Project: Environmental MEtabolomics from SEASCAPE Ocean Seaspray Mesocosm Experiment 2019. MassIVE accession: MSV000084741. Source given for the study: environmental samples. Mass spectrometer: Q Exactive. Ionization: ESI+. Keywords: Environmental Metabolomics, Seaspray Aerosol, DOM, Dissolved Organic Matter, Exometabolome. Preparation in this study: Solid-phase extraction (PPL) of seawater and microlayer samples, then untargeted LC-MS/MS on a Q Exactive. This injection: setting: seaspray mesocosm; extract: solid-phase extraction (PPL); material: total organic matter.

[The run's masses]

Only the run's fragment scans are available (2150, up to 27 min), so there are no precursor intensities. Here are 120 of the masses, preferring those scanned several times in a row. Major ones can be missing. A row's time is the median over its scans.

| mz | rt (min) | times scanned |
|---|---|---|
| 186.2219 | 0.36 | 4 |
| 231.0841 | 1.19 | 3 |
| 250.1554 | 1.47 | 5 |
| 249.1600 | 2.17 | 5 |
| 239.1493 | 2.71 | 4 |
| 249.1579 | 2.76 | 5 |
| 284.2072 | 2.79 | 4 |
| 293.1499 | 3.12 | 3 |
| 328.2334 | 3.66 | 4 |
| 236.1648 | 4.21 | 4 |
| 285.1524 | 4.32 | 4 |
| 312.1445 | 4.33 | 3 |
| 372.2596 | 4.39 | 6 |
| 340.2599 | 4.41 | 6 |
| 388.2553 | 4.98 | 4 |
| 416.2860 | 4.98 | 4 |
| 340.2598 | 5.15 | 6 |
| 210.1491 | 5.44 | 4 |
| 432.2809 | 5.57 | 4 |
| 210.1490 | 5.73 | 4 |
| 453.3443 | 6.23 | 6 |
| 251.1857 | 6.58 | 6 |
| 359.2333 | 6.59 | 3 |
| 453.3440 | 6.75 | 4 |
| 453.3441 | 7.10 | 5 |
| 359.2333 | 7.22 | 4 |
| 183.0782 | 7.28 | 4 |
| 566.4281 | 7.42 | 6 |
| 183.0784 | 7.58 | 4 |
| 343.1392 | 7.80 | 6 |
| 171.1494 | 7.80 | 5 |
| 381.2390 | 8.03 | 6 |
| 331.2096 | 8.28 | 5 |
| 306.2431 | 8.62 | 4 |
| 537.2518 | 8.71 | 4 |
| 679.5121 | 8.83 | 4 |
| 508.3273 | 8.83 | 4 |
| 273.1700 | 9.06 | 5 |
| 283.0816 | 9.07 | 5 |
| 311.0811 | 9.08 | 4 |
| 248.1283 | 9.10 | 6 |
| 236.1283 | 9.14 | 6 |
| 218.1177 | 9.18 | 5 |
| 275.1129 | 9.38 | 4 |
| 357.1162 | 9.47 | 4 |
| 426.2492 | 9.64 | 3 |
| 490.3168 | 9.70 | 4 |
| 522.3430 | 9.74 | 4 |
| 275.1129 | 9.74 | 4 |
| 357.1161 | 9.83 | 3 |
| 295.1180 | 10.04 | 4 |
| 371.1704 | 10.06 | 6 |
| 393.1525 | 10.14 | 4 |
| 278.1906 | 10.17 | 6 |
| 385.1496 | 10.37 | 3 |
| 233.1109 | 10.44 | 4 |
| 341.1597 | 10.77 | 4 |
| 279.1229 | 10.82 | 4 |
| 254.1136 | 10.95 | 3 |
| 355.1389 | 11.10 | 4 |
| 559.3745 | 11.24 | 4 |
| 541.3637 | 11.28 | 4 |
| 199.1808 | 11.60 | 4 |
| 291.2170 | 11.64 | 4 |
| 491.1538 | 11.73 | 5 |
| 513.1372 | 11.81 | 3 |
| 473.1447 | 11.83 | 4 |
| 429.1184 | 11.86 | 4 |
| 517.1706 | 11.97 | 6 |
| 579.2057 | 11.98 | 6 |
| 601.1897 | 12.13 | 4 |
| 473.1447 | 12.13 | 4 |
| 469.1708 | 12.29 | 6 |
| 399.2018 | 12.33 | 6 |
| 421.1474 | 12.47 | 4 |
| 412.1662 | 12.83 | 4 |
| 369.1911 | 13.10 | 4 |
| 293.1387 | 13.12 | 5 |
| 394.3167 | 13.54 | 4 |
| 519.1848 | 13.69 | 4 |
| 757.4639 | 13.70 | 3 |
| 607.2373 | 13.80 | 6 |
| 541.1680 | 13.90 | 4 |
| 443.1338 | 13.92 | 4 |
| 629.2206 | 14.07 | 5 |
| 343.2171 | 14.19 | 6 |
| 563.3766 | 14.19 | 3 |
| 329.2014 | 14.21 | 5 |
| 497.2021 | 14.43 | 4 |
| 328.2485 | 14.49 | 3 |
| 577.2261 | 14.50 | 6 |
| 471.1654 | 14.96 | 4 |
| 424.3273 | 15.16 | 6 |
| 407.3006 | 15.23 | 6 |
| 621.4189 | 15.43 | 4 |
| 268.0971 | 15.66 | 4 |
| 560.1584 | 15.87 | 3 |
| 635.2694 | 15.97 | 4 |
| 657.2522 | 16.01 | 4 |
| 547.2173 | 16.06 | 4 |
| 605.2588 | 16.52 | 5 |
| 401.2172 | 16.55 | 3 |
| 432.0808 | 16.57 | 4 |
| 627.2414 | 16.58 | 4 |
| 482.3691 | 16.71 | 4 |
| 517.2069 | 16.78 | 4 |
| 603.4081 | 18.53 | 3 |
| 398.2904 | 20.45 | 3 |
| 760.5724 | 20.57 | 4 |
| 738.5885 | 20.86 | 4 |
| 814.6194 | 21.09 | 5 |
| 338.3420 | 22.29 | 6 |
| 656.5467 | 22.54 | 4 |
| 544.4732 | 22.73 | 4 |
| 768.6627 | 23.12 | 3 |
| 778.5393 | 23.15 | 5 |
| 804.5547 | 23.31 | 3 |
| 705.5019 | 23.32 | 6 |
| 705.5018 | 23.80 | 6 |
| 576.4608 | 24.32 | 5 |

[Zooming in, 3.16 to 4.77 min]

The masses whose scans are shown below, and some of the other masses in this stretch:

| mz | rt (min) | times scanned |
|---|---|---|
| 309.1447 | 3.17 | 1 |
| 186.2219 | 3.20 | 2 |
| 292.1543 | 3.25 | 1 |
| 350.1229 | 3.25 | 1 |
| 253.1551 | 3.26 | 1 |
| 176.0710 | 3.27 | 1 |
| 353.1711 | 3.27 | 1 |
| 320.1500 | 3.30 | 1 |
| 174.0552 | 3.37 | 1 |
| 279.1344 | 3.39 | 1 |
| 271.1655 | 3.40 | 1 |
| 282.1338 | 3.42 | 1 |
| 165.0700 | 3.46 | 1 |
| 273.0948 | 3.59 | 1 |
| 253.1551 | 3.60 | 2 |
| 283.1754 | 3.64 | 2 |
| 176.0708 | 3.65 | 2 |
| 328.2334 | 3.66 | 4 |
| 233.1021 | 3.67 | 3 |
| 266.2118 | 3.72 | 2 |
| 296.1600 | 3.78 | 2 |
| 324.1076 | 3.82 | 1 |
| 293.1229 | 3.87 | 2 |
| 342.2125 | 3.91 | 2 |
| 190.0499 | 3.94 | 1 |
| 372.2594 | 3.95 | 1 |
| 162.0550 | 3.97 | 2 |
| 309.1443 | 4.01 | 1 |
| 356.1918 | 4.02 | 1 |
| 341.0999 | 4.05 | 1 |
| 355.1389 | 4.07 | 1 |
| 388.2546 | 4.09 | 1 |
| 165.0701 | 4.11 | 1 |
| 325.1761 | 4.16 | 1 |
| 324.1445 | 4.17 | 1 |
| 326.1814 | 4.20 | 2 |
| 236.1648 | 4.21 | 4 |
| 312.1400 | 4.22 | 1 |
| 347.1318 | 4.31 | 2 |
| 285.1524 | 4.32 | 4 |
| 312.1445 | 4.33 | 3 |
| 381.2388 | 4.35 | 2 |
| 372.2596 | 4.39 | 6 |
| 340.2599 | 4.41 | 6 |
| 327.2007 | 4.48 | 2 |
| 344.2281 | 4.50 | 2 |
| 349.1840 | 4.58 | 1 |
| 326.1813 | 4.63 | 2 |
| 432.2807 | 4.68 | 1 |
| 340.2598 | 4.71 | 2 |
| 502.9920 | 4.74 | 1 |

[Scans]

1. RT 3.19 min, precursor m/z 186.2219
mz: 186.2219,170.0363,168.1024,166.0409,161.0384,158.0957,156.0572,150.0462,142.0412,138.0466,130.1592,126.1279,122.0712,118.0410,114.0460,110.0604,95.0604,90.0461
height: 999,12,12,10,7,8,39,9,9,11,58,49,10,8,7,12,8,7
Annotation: Mass differences fit C4H8 to 130.1592. Ion formula C12H28N+; adduct and structure open.

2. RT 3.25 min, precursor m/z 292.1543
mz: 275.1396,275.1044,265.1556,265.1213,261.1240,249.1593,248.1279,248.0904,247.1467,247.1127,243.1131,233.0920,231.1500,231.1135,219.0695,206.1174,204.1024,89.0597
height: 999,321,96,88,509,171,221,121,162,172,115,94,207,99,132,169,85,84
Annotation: Reads as calcium adduct ion (CaC11H25N4ONa+). Estimated probability 0.68.

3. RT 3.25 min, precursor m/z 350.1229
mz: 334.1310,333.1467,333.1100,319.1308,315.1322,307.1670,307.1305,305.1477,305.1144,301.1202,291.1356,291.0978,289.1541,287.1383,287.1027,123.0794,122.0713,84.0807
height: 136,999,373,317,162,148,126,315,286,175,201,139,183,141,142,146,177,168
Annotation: By mass alone: 122.0713 C6H8N3+, 84.0807 C5H10N+.

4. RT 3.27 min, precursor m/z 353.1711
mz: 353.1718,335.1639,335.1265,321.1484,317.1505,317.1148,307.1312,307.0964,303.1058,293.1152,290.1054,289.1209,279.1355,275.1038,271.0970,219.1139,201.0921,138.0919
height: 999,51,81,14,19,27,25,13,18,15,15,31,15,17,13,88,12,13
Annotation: Mass differences fit 2 H2O to 317.1505.

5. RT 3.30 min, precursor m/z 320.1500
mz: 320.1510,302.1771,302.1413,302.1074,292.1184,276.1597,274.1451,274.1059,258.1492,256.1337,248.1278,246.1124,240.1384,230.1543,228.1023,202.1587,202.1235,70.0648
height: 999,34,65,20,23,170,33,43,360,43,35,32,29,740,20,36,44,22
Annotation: Peaks explained: 258.1492 C16H20NO2+, 230.1543 C15H20NO+. Likely formula C17H21NO5 ([M+H]+, ion C17H22NO5+). Estimated probability 0.85.

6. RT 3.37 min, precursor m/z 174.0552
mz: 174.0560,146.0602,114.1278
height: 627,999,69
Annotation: Likely formula C10H7NO2 ([M+H]+, ion C10H8NO2+). Estimated probability 0.93.
Structure candidates for C10H7NO2 [M+H]+, most likely first:
  2-quinolinecarboxylic acid, O=C(O)c1ccc2ccccc2n1, p=0.30
  N-Phenylmaleimide, O=C1C=CC(=O)N1c1ccccc1, p=0.07
  something else, p=0.63

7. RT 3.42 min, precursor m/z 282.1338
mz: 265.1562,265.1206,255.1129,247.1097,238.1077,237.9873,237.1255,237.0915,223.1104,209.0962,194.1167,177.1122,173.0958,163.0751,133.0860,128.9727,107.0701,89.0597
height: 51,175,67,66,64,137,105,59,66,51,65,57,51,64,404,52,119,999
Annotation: Fragments: 133.0860 C6H13O3+, 89.0597 C4H9O2+. Ion formula C14H20NO5+; adduct and structure open. Estimated probability 0.93.

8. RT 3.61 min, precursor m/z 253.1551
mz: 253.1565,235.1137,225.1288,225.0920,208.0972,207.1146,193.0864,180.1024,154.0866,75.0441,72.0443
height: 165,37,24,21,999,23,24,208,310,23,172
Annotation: Assigned product ions: 208.0972 C11H14NO3+, 180.1024 C10H14NO2+, 154.0866 C8H12NO2+, 72.0443 C3H6NO+. Likely formula C13H20N2O3 ([M+H]+, ion C13H21N2O3+). Estimated probability 0.75.
Structure candidates for C13H20N2O3 [M+H]+, most likely first:
  COc1ccc(OC(=O)N(C)C)c(CN(C)C)c1, p=0.06
  COc1ccc(CN(C)C)c(OC(=O)N(C)C)c1, p=0.04
  something else, p=0.90

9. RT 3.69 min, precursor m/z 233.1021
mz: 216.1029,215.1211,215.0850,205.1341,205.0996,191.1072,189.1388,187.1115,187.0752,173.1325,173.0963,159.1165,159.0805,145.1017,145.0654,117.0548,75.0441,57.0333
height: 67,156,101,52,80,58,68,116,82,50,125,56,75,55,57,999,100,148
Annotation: The ion at 117.0548 would be the monomer if this is a proton-bound dimer. By mass alone: 117.0548 C5H9O3+, 75.0441 C3H7O2+, 57.0333 C3H5O+.

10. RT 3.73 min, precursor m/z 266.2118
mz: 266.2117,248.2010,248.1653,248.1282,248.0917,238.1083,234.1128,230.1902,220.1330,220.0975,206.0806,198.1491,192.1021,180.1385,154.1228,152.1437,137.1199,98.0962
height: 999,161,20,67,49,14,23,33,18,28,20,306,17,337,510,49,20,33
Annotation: Ion formula C16H28NO2+; adduct and structure open. Estimated probability 0.99.

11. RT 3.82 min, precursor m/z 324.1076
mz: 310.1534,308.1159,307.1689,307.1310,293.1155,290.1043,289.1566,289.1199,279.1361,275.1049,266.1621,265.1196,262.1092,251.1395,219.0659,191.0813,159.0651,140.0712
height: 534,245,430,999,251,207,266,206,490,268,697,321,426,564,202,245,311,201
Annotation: By mass alone: 159.0651 C7H11O4+.

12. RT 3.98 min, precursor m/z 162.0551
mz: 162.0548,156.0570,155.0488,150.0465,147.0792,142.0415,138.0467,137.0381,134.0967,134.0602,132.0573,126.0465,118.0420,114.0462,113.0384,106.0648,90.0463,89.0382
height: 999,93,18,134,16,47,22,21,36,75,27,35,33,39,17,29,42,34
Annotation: Mass differences fit CO to 134.0602. Peaks explained: 134.0602 C8H8NO+, 106.0648 C7H8N+, 89.0382 C7H5+. Ion formula C9H8NO2+; adduct and structure open.

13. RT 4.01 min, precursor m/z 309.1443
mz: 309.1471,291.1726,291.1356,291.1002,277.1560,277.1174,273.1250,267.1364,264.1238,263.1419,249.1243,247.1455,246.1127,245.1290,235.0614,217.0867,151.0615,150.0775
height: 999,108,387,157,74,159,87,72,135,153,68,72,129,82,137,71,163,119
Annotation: Mass differences fit CH4O to 277.1174, CH3NO to 264.1238, CH2O2 + H2O to 245.1290. By mass alone: 151.0615 C6H7N4O+, 150.0775 C6H8N5+.

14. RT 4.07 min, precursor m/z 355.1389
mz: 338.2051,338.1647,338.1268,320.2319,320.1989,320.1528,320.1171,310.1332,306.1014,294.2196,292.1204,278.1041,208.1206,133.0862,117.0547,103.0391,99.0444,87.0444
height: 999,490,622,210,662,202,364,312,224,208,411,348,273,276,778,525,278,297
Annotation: By mass alone: 133.0862 C6H13O3+, 117.0547 C5H9O3+, 103.0391 C4H7O3+, 99.0444 C5H7O2+, 87.0444 C4H7O2+.

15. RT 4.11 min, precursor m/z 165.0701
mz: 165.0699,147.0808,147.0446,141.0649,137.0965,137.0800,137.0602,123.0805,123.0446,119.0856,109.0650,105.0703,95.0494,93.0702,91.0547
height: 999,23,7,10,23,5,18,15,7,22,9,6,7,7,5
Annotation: Unassigned.

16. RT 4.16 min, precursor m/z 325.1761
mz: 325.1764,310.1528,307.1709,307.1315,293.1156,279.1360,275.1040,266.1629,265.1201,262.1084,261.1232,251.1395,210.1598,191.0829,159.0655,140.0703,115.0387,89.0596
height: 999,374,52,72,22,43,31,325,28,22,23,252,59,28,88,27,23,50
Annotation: Assigned product ions: 251.1395 C13H19N2O3+, 159.0655 C7H11O4+, 140.0703 C7H10NO2+, 89.0596 C4H9O2+. Likely formula C16H24N2O5 ([M+H]+, ion C16H25N2O5+). Estimated probability 0.82.
Structure candidates for C16H24N2O5 [M+H]+, most likely first:
  COC1=C(NC2=CCCCC2)CC(O)(CO)CC1=NCC(=O)O (in silico), p=0.15
  something else, p=0.85

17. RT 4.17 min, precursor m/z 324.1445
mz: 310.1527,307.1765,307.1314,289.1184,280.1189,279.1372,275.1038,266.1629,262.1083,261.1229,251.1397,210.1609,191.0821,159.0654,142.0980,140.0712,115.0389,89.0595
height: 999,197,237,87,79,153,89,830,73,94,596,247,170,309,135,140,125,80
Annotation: Reads as calcium adduct ion (CaC10H26N3O6+). Estimated probability 0.55.

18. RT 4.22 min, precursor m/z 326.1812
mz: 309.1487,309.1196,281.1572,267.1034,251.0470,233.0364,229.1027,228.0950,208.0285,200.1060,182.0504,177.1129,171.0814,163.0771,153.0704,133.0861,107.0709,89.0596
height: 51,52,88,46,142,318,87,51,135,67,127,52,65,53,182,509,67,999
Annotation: Tentative composition C13H28NO8+. This scan alone may not settle the call. Estimated probability 0.90.

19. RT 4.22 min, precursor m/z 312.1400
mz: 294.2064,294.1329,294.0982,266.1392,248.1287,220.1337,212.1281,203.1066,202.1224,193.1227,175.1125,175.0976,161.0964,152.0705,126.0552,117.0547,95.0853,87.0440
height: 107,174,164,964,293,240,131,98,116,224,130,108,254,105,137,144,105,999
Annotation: By mass alone: 117.0547 C5H9O3+, 95.0853 C7H11+, 87.0440 C4H7O2+.

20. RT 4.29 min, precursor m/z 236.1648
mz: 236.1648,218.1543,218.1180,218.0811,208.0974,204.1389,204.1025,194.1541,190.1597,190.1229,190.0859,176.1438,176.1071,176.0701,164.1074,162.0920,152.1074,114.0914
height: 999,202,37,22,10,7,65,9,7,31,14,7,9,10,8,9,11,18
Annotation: Ion formula C14H22NO2+; adduct and structure open. Estimated probability 1.00.

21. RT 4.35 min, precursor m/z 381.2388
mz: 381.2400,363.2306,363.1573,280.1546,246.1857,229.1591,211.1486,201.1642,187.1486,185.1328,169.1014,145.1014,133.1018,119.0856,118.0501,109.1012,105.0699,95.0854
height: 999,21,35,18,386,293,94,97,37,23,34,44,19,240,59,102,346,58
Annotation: Best formula C20H32N2O5 as [M+H]+; not identified further.

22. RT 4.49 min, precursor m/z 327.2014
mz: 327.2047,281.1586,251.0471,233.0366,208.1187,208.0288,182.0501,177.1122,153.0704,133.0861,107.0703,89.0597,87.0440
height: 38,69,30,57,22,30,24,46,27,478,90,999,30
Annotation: [M+H]+ of C14H30O8: heptaethylene glycol, OCCOCCOCCOCCOCCOCCOCCO. Estimated probability 0.92. Likely class: Organooxygen compounds.
Structure candidates for C14H30O8 [M+H]+, most likely first:
  heptaethylene glycol, OCCOCCOCCOCCOCCOCCOCCO, p=0.92
  something else, p=0.08

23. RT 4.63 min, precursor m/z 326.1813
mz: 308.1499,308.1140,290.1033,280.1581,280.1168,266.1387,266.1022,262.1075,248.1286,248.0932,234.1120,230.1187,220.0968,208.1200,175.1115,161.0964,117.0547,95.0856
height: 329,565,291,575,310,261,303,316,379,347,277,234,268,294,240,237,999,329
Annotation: Tentative composition C13H28NO8+. This ion alone may not settle the call.

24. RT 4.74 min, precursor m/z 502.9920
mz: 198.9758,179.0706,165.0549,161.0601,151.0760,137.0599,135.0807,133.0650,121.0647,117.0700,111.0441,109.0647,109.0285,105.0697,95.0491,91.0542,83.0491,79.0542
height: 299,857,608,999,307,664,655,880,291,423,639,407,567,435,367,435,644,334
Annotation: By mass alone: 137.0599 C8H9O2+, 135.0807 C9H11O+, 111.0441 C6H7O2+, 109.0285 C6H5O2+, 83.0491 C5H7O+. Formula candidates: C15H12NaO18+, score 0.19.

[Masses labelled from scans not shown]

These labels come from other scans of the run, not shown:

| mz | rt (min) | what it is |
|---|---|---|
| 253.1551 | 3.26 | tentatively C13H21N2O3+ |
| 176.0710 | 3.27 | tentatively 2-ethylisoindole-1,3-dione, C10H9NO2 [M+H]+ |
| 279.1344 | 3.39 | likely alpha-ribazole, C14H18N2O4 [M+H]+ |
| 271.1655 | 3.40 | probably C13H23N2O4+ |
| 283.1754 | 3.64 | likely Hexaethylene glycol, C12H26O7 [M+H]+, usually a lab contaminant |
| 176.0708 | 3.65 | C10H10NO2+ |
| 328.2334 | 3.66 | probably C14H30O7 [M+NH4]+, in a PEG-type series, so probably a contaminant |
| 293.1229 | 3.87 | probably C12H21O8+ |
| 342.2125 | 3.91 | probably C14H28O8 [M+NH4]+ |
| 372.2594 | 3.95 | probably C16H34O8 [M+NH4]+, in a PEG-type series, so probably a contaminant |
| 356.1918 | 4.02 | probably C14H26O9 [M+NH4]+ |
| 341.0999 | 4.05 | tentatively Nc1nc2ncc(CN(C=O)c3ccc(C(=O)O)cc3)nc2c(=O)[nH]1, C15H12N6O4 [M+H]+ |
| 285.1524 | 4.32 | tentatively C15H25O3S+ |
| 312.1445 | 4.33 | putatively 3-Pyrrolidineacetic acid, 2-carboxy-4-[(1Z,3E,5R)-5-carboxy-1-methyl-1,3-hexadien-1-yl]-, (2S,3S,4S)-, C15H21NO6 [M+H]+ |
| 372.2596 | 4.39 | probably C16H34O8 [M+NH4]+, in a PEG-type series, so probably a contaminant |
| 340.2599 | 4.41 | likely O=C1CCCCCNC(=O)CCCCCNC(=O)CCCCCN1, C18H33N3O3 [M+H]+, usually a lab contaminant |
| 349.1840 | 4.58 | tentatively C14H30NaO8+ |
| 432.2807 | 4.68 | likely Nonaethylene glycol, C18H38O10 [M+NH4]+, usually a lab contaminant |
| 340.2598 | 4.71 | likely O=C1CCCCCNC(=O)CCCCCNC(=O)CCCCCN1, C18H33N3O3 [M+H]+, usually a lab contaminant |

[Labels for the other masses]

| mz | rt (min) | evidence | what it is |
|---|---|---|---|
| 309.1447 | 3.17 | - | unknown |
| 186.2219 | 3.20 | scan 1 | probably C12H28N+ |
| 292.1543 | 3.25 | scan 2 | probably a calcium adduct ion |
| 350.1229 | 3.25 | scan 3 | unknown |
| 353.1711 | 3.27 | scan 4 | unknown |
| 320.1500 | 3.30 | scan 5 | probably C17H21NO5 [M+H]+ |
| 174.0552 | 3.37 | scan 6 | probably C10H7NO2 [M+H]+ |
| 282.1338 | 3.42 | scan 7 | C14H20NO5+ |
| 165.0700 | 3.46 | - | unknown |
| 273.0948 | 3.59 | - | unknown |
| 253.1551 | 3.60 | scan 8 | probably C13H20N2O3 [M+H]+ |
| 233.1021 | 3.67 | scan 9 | unknown |
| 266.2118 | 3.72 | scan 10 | C16H28NO2+ |
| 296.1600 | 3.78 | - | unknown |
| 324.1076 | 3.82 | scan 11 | unknown |
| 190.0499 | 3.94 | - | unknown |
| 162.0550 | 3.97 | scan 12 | probably C9H8NO2+ |
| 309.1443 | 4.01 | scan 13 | unknown |
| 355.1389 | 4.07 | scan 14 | unknown |
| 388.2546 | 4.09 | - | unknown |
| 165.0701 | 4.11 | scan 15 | unknown |
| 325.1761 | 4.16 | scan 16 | probably C16H24N2O5 [M+H]+ |
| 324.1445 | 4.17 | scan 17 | probably a calcium adduct ion |
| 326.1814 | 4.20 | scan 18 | tentatively C13H28NO8+ |
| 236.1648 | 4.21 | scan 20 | C14H22NO2+ |
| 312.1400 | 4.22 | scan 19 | unknown |
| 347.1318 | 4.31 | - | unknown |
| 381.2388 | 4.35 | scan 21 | probably C20H32N2O5 [M+H]+ |
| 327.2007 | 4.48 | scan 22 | heptaethylene glycol, C14H30O8 [M+H]+, usually a lab contaminant |
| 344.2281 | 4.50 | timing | probably [M+NH4]+ of the molecule that gives 327.2007 (heptaethylene glycol), usually a lab contaminant |
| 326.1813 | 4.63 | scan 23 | tentatively C13H28NO8+ |
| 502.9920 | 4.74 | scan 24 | unknown |

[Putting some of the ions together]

- At 4.48 min, 2 masses probably come from one molecule, heptaethylene glycol (C14H30O8), usually a lab contaminant: 327.2007 [M+H]+ and 344.2281 [M+NH4]+.